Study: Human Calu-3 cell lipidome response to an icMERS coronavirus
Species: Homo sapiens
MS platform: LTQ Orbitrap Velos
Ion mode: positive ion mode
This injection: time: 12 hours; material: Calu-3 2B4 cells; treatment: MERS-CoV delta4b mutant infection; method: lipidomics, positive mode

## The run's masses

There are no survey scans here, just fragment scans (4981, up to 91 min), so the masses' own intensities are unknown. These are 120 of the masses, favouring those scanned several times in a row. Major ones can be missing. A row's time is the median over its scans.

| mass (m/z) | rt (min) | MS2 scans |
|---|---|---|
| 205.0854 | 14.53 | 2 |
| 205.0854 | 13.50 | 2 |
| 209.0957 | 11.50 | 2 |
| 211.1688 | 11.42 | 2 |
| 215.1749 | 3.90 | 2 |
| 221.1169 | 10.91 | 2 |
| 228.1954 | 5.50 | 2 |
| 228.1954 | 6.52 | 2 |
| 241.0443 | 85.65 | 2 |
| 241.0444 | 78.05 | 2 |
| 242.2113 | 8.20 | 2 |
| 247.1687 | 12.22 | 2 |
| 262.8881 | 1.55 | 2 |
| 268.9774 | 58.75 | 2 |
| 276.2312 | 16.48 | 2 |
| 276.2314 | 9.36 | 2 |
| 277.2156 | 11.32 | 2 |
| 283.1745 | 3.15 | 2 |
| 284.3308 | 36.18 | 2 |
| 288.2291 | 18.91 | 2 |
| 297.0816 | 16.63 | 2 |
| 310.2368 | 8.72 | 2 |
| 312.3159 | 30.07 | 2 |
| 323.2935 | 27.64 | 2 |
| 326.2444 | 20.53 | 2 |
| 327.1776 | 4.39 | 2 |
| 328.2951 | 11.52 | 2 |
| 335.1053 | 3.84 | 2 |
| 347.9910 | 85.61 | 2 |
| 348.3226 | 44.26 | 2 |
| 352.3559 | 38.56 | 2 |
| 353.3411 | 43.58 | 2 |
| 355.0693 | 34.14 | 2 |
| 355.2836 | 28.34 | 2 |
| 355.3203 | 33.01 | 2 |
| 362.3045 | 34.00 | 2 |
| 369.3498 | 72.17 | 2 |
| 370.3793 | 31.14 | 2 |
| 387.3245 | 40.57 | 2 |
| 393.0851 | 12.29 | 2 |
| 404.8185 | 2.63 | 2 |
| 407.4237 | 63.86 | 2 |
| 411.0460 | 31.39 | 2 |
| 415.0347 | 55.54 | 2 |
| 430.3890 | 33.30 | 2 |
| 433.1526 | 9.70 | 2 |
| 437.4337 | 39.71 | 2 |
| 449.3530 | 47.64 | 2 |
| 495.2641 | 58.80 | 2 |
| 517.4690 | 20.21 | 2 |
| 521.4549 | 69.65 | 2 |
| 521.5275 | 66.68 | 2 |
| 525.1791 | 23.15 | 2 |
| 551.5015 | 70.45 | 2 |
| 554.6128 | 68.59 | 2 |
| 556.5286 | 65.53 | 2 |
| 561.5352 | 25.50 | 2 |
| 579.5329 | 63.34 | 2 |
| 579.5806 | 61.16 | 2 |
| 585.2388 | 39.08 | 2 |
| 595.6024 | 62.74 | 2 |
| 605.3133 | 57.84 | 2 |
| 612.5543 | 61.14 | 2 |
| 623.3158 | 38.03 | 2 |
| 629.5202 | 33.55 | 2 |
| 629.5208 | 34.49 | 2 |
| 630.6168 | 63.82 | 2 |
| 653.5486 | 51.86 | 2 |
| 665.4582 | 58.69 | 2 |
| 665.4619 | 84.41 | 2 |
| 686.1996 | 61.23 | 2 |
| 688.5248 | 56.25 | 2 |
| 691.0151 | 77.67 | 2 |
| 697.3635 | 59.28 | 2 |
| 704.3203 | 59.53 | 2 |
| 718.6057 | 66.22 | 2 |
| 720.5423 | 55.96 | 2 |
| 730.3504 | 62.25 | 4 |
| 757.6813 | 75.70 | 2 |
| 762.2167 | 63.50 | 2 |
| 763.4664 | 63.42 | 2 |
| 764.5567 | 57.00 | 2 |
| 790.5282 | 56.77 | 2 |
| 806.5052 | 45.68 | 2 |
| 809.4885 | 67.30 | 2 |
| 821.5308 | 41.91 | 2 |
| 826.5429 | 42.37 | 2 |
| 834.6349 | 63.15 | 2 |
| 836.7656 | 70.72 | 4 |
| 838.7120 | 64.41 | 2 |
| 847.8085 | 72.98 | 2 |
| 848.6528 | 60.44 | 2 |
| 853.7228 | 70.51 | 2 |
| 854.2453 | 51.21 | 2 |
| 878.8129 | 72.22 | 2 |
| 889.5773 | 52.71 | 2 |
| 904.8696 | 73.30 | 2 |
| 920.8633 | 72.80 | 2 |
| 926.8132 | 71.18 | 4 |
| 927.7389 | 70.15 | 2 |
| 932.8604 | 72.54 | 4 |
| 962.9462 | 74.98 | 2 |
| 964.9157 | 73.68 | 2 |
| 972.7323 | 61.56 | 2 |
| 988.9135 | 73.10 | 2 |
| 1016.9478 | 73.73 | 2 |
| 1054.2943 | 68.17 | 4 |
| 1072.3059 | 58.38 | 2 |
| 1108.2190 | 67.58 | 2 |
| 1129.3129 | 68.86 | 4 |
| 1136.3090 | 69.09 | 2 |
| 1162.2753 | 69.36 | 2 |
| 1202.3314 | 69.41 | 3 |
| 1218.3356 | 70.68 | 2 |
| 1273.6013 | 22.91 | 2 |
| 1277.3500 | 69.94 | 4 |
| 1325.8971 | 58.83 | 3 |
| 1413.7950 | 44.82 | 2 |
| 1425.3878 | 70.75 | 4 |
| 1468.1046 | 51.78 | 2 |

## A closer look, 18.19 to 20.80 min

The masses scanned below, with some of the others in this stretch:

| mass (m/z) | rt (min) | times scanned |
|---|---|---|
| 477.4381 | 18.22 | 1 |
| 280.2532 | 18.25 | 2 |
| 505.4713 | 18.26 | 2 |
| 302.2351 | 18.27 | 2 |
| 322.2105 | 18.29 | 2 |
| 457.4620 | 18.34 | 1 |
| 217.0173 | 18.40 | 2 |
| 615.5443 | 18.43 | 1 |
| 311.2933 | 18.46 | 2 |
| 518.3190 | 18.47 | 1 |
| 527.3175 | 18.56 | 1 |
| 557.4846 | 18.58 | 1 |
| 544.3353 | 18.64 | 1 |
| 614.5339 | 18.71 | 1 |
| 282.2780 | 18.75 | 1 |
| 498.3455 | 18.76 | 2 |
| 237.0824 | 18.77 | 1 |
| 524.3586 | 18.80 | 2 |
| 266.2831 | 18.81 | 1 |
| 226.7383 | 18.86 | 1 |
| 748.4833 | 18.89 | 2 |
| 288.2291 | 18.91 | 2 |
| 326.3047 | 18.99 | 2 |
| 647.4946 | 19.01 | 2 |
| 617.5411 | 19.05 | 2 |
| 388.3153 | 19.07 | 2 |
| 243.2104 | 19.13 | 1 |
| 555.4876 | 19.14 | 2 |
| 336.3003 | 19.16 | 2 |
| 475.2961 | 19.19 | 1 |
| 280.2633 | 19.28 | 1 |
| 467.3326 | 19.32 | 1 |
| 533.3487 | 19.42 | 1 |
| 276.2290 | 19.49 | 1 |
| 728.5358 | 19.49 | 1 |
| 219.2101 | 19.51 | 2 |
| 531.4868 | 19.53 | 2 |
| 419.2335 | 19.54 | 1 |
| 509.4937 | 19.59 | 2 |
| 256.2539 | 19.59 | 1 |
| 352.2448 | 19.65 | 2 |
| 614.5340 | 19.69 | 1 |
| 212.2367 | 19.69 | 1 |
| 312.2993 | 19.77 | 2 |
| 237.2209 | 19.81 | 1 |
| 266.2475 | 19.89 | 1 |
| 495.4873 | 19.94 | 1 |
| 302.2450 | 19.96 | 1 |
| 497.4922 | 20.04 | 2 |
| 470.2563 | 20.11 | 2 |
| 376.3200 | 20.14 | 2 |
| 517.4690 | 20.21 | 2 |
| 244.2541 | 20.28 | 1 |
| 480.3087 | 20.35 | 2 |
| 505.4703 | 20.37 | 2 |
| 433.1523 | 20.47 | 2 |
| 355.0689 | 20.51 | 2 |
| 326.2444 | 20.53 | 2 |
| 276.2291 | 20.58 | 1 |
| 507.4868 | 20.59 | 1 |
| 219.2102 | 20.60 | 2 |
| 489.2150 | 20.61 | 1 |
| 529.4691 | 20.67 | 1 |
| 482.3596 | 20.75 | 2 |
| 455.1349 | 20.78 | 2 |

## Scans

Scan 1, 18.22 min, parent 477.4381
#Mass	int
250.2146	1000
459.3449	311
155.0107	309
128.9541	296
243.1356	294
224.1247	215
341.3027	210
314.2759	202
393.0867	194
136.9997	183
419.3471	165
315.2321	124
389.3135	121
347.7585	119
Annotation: Tentative composition C28H58N2NaO2+. Another ion of the same compound would help confirm this.

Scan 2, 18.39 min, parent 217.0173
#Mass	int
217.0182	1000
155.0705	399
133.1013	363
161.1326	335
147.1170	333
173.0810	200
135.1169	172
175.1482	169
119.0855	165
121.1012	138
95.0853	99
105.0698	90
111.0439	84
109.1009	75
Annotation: Small ions: 111.0439 C6H7O2+. No formula scored well. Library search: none.

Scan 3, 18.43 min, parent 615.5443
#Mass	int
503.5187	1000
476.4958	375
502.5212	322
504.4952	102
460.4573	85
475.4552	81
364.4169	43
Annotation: Candidate ion formulas, none certain: C39H71N2O3+, score 0.74. The first would be C39H70N2O3 as [M+H]+. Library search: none.

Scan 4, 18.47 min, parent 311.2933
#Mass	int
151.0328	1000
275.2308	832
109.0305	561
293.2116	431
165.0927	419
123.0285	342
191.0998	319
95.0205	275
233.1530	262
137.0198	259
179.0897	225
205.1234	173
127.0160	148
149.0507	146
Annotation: Tentative composition C20H39O2+. Some main peaks are unassigned, so the spectrum may be mixed.

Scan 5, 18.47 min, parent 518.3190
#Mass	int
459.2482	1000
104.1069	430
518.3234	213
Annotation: Probably LPC 16:0, C24H50NO7P, as [M+Na]+.
Assigned peaks:
104.1069 C5H14NO+
459.2482 C21H41NaO7P+ loss of C3H9N
518.3234 C24H50NNaO7P+ precursor

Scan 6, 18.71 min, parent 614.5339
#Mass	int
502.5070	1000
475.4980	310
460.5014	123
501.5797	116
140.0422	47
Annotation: Likely inorganic or metal-containing ion.

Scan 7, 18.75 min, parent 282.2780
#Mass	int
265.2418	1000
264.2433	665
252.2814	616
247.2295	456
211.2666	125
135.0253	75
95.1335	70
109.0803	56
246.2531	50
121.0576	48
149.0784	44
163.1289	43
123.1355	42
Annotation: Tentative composition C18H36NO+.

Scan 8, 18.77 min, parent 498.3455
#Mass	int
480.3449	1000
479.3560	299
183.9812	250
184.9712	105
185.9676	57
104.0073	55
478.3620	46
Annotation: Tentative composition C24H51NO7P+. What was isolated is the M+2 isotope of that ion.

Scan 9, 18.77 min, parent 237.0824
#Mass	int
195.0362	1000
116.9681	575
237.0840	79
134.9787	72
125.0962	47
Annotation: Likely inorganic or metal-containing ion.

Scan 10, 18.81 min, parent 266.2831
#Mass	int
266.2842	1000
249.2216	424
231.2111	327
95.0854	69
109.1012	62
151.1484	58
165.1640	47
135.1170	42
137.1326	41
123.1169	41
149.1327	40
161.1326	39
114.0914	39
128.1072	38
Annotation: Tentative composition C18H36N+. This scan alone may not settle the call.

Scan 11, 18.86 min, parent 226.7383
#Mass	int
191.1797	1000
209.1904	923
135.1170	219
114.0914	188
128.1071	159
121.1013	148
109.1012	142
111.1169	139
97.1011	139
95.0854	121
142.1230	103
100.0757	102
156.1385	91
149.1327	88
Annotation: No formula scored well. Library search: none.

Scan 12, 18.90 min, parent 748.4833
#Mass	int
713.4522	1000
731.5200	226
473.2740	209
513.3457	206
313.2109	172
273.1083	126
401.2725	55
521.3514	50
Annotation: Tentative composition C38H70NO13+. This scan alone may not settle the call.

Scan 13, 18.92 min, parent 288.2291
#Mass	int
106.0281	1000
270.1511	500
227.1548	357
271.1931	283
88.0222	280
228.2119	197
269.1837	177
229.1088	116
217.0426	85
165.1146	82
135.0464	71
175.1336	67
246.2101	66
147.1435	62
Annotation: Tentative composition C17H31NNaO+. Another ion of the same compound would help confirm this. Some main peaks are unassigned, so the spectrum may be mixed.

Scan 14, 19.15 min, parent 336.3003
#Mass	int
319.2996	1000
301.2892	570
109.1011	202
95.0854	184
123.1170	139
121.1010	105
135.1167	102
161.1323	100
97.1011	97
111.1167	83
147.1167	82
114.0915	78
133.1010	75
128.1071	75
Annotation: Tentative composition C20H38N3O+. This scan alone may not settle the call.
Assigned peaks:
95.0854 C7H11+
97.1011 C7H13+
109.1011 C8H13+
111.1167 C8H15+
114.0915 C6H12NO+
121.1010 C9H13+
123.1170 C9H15+
128.1071 C7H14NO+
133.1010 C10H13+
135.1167 C10H15+
147.1167 C11H15+ loss of C9H23N3O
161.1323 C12H17+ loss of C8H21N3O
319.2996 C20H37N3+•

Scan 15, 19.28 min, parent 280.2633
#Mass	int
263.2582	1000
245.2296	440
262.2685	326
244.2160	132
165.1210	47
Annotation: Tentative composition C18H34NO+. This scan alone may not settle the call.

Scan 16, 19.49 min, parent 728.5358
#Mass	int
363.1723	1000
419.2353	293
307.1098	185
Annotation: Candidate ion formulas, none certain: C44H75NO5P+, score 0.34. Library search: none.

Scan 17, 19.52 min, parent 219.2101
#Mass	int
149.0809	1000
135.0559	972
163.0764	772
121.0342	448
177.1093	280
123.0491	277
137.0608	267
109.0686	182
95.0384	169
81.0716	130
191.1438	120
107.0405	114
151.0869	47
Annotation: Composition C16H27+; not identified further. This scan alone may not settle the call. Some main peaks are unassigned, so the spectrum may be mixed.

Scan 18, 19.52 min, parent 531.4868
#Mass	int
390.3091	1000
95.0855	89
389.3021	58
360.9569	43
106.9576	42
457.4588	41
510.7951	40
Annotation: Tentative composition C34H63N2O2+. This scan alone may not settle the call. Some main peaks are unassigned, so the spectrum may be mixed.

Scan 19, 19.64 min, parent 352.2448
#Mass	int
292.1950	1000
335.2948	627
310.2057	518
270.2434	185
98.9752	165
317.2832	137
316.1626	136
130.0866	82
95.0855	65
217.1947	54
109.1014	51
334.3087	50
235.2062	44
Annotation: Small ions: 130.0866 C6H12NO2+, 109.1014 C8H13+, 95.0855 C7H11+. No formula scored well. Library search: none.

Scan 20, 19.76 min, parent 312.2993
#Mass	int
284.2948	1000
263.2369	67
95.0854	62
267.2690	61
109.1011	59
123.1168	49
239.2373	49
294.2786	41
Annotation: Small ions: 109.1011 C8H13+, 95.0854 C7H11+. Candidate ion formulas, none certain: C18H38N3O+, score 0.14. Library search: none.

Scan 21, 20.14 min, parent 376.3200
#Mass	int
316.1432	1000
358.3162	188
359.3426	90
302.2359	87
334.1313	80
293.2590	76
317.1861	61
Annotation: Tentative composition C24H42NO2+. Some main peaks are unassigned, so the spectrum may be mixed.

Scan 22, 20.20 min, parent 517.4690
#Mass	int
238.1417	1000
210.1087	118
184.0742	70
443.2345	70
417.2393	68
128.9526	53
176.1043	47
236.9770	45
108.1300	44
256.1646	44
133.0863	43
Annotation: Tentative composition C31H62N2NaO2+. Another ion of the same compound would help confirm this.

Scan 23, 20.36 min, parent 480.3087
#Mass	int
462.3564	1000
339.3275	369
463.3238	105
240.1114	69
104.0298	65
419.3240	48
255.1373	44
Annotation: Composition C23H47NO7P+; not identified further. This scan alone may not settle the call. Some main peaks are unassigned, so the spectrum may be mixed.

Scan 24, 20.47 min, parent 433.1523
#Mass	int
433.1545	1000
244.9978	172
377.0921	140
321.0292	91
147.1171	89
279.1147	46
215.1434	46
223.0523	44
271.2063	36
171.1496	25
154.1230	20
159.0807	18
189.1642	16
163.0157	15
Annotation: Losses from the precursor: C4H8 to 377.0921. Small ions: 171.1496 C9H19N2O+, 154.1230 C9H16NO+, 147.1171 C11H15+. No formula scored well. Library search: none.

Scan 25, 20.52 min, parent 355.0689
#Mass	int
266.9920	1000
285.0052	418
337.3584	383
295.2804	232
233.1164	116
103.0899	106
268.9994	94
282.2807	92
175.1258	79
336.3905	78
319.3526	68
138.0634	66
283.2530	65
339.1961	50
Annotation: Likely siloxane background ion. This scan alone may not settle the call.

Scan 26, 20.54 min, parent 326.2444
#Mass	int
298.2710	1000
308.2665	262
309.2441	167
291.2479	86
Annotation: Tentative composition C20H33NNaO+. Another ion of the same compound would help confirm this. Some main peaks are unassigned, so the spectrum may be mixed.

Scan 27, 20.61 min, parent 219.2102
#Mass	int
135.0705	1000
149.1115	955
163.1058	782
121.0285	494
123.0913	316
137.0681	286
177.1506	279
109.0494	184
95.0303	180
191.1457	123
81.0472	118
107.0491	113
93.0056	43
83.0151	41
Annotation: Composition C16H27+; not identified further. This scan alone may not settle the call. Some main peaks are unassigned, so the spectrum may be mixed.

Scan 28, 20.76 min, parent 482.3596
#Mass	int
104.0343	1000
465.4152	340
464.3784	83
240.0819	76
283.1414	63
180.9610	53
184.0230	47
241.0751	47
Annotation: Probably LPC O-16:0, C24H52NO6P, as [M+H]+. This scan alone may not settle the call.
Assigned peaks:
104.0343 C3H6NO3+

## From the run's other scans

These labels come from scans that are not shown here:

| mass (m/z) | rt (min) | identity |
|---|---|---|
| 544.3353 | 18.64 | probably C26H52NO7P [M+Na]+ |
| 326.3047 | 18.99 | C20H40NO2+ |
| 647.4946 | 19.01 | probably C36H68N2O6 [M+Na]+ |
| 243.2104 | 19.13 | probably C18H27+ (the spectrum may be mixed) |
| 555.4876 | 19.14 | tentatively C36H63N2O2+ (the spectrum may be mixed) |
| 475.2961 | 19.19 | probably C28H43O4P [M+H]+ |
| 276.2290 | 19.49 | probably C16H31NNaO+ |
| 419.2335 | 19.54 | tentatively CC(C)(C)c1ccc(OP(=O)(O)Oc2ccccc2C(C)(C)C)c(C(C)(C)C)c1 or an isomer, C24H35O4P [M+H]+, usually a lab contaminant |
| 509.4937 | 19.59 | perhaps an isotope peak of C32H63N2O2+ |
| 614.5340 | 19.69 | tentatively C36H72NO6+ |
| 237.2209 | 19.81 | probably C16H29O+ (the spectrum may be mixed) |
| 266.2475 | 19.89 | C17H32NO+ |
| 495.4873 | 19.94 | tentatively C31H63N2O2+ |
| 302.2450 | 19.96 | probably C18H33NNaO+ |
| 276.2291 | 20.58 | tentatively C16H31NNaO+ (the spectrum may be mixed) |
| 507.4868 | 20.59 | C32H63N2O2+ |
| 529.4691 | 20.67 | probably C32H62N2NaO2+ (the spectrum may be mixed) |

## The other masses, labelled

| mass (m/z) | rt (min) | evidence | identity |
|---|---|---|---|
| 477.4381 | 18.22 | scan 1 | tentatively C28H58N2NaO2+ |
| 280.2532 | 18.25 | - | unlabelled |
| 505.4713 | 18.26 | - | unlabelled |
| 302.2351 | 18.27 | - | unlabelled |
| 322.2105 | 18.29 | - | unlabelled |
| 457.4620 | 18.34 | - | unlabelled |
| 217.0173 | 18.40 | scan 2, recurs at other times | unlabelled (perhaps background, or a peak's tail) |
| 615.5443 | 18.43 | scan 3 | unlabelled |
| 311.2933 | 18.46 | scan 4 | tentatively C20H39O2+ (the spectrum may be mixed) |
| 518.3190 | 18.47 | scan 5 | likely LPC 16:0, C24H50NO7P [M+Na]+ |
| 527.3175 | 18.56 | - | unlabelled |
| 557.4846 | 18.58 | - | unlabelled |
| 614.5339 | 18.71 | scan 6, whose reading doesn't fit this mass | unlabelled |
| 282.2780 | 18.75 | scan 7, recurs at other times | tentatively C18H36NO+ (perhaps background, or a peak's tail) |
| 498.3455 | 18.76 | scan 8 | perhaps an isotope peak of C24H51NO7P+ |
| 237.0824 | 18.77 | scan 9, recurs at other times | probably an inorganic or metal-containing ion (perhaps background, or a peak's tail) |
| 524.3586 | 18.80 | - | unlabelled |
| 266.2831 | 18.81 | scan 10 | tentatively C18H36N+ |
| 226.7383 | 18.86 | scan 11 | unlabelled |
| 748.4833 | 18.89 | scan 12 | tentatively C38H70NO13+ |
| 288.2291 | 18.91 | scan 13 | tentatively C17H31NNaO+ (the spectrum may be mixed) |
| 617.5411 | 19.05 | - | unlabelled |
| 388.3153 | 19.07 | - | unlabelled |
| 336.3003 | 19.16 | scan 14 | tentatively C20H38N3O+ |
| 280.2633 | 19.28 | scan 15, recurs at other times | tentatively C18H34NO+ (perhaps background, or a peak's tail) |
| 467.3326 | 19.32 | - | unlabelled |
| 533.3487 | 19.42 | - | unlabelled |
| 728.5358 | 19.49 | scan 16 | unlabelled |
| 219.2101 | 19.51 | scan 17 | probably C16H27+ (the spectrum may be mixed) |
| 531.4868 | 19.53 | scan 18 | tentatively C34H63N2O2+ (the spectrum may be mixed) |
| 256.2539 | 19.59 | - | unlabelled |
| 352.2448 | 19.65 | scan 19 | unlabelled |
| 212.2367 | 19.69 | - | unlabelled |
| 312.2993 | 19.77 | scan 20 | unlabelled |
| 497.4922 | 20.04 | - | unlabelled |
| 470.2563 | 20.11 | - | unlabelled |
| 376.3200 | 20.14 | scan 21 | tentatively C24H42NO2+ (the spectrum may be mixed) |
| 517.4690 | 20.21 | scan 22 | tentatively C31H62N2NaO2+ |
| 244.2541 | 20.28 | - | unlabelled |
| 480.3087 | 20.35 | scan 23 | probably C23H47NO7P+ (the spectrum may be mixed) |
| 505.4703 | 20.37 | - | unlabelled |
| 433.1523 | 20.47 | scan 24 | unlabelled |
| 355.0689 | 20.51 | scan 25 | probably a siloxane background ion |
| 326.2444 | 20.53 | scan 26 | tentatively C20H33NNaO+ (the spectrum may be mixed) |
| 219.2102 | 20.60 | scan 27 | probably C16H27+ (the spectrum may be mixed) |
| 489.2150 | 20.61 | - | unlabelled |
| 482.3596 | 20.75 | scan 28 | likely LPC O-16:0, C24H52NO6P [M+H]+ |
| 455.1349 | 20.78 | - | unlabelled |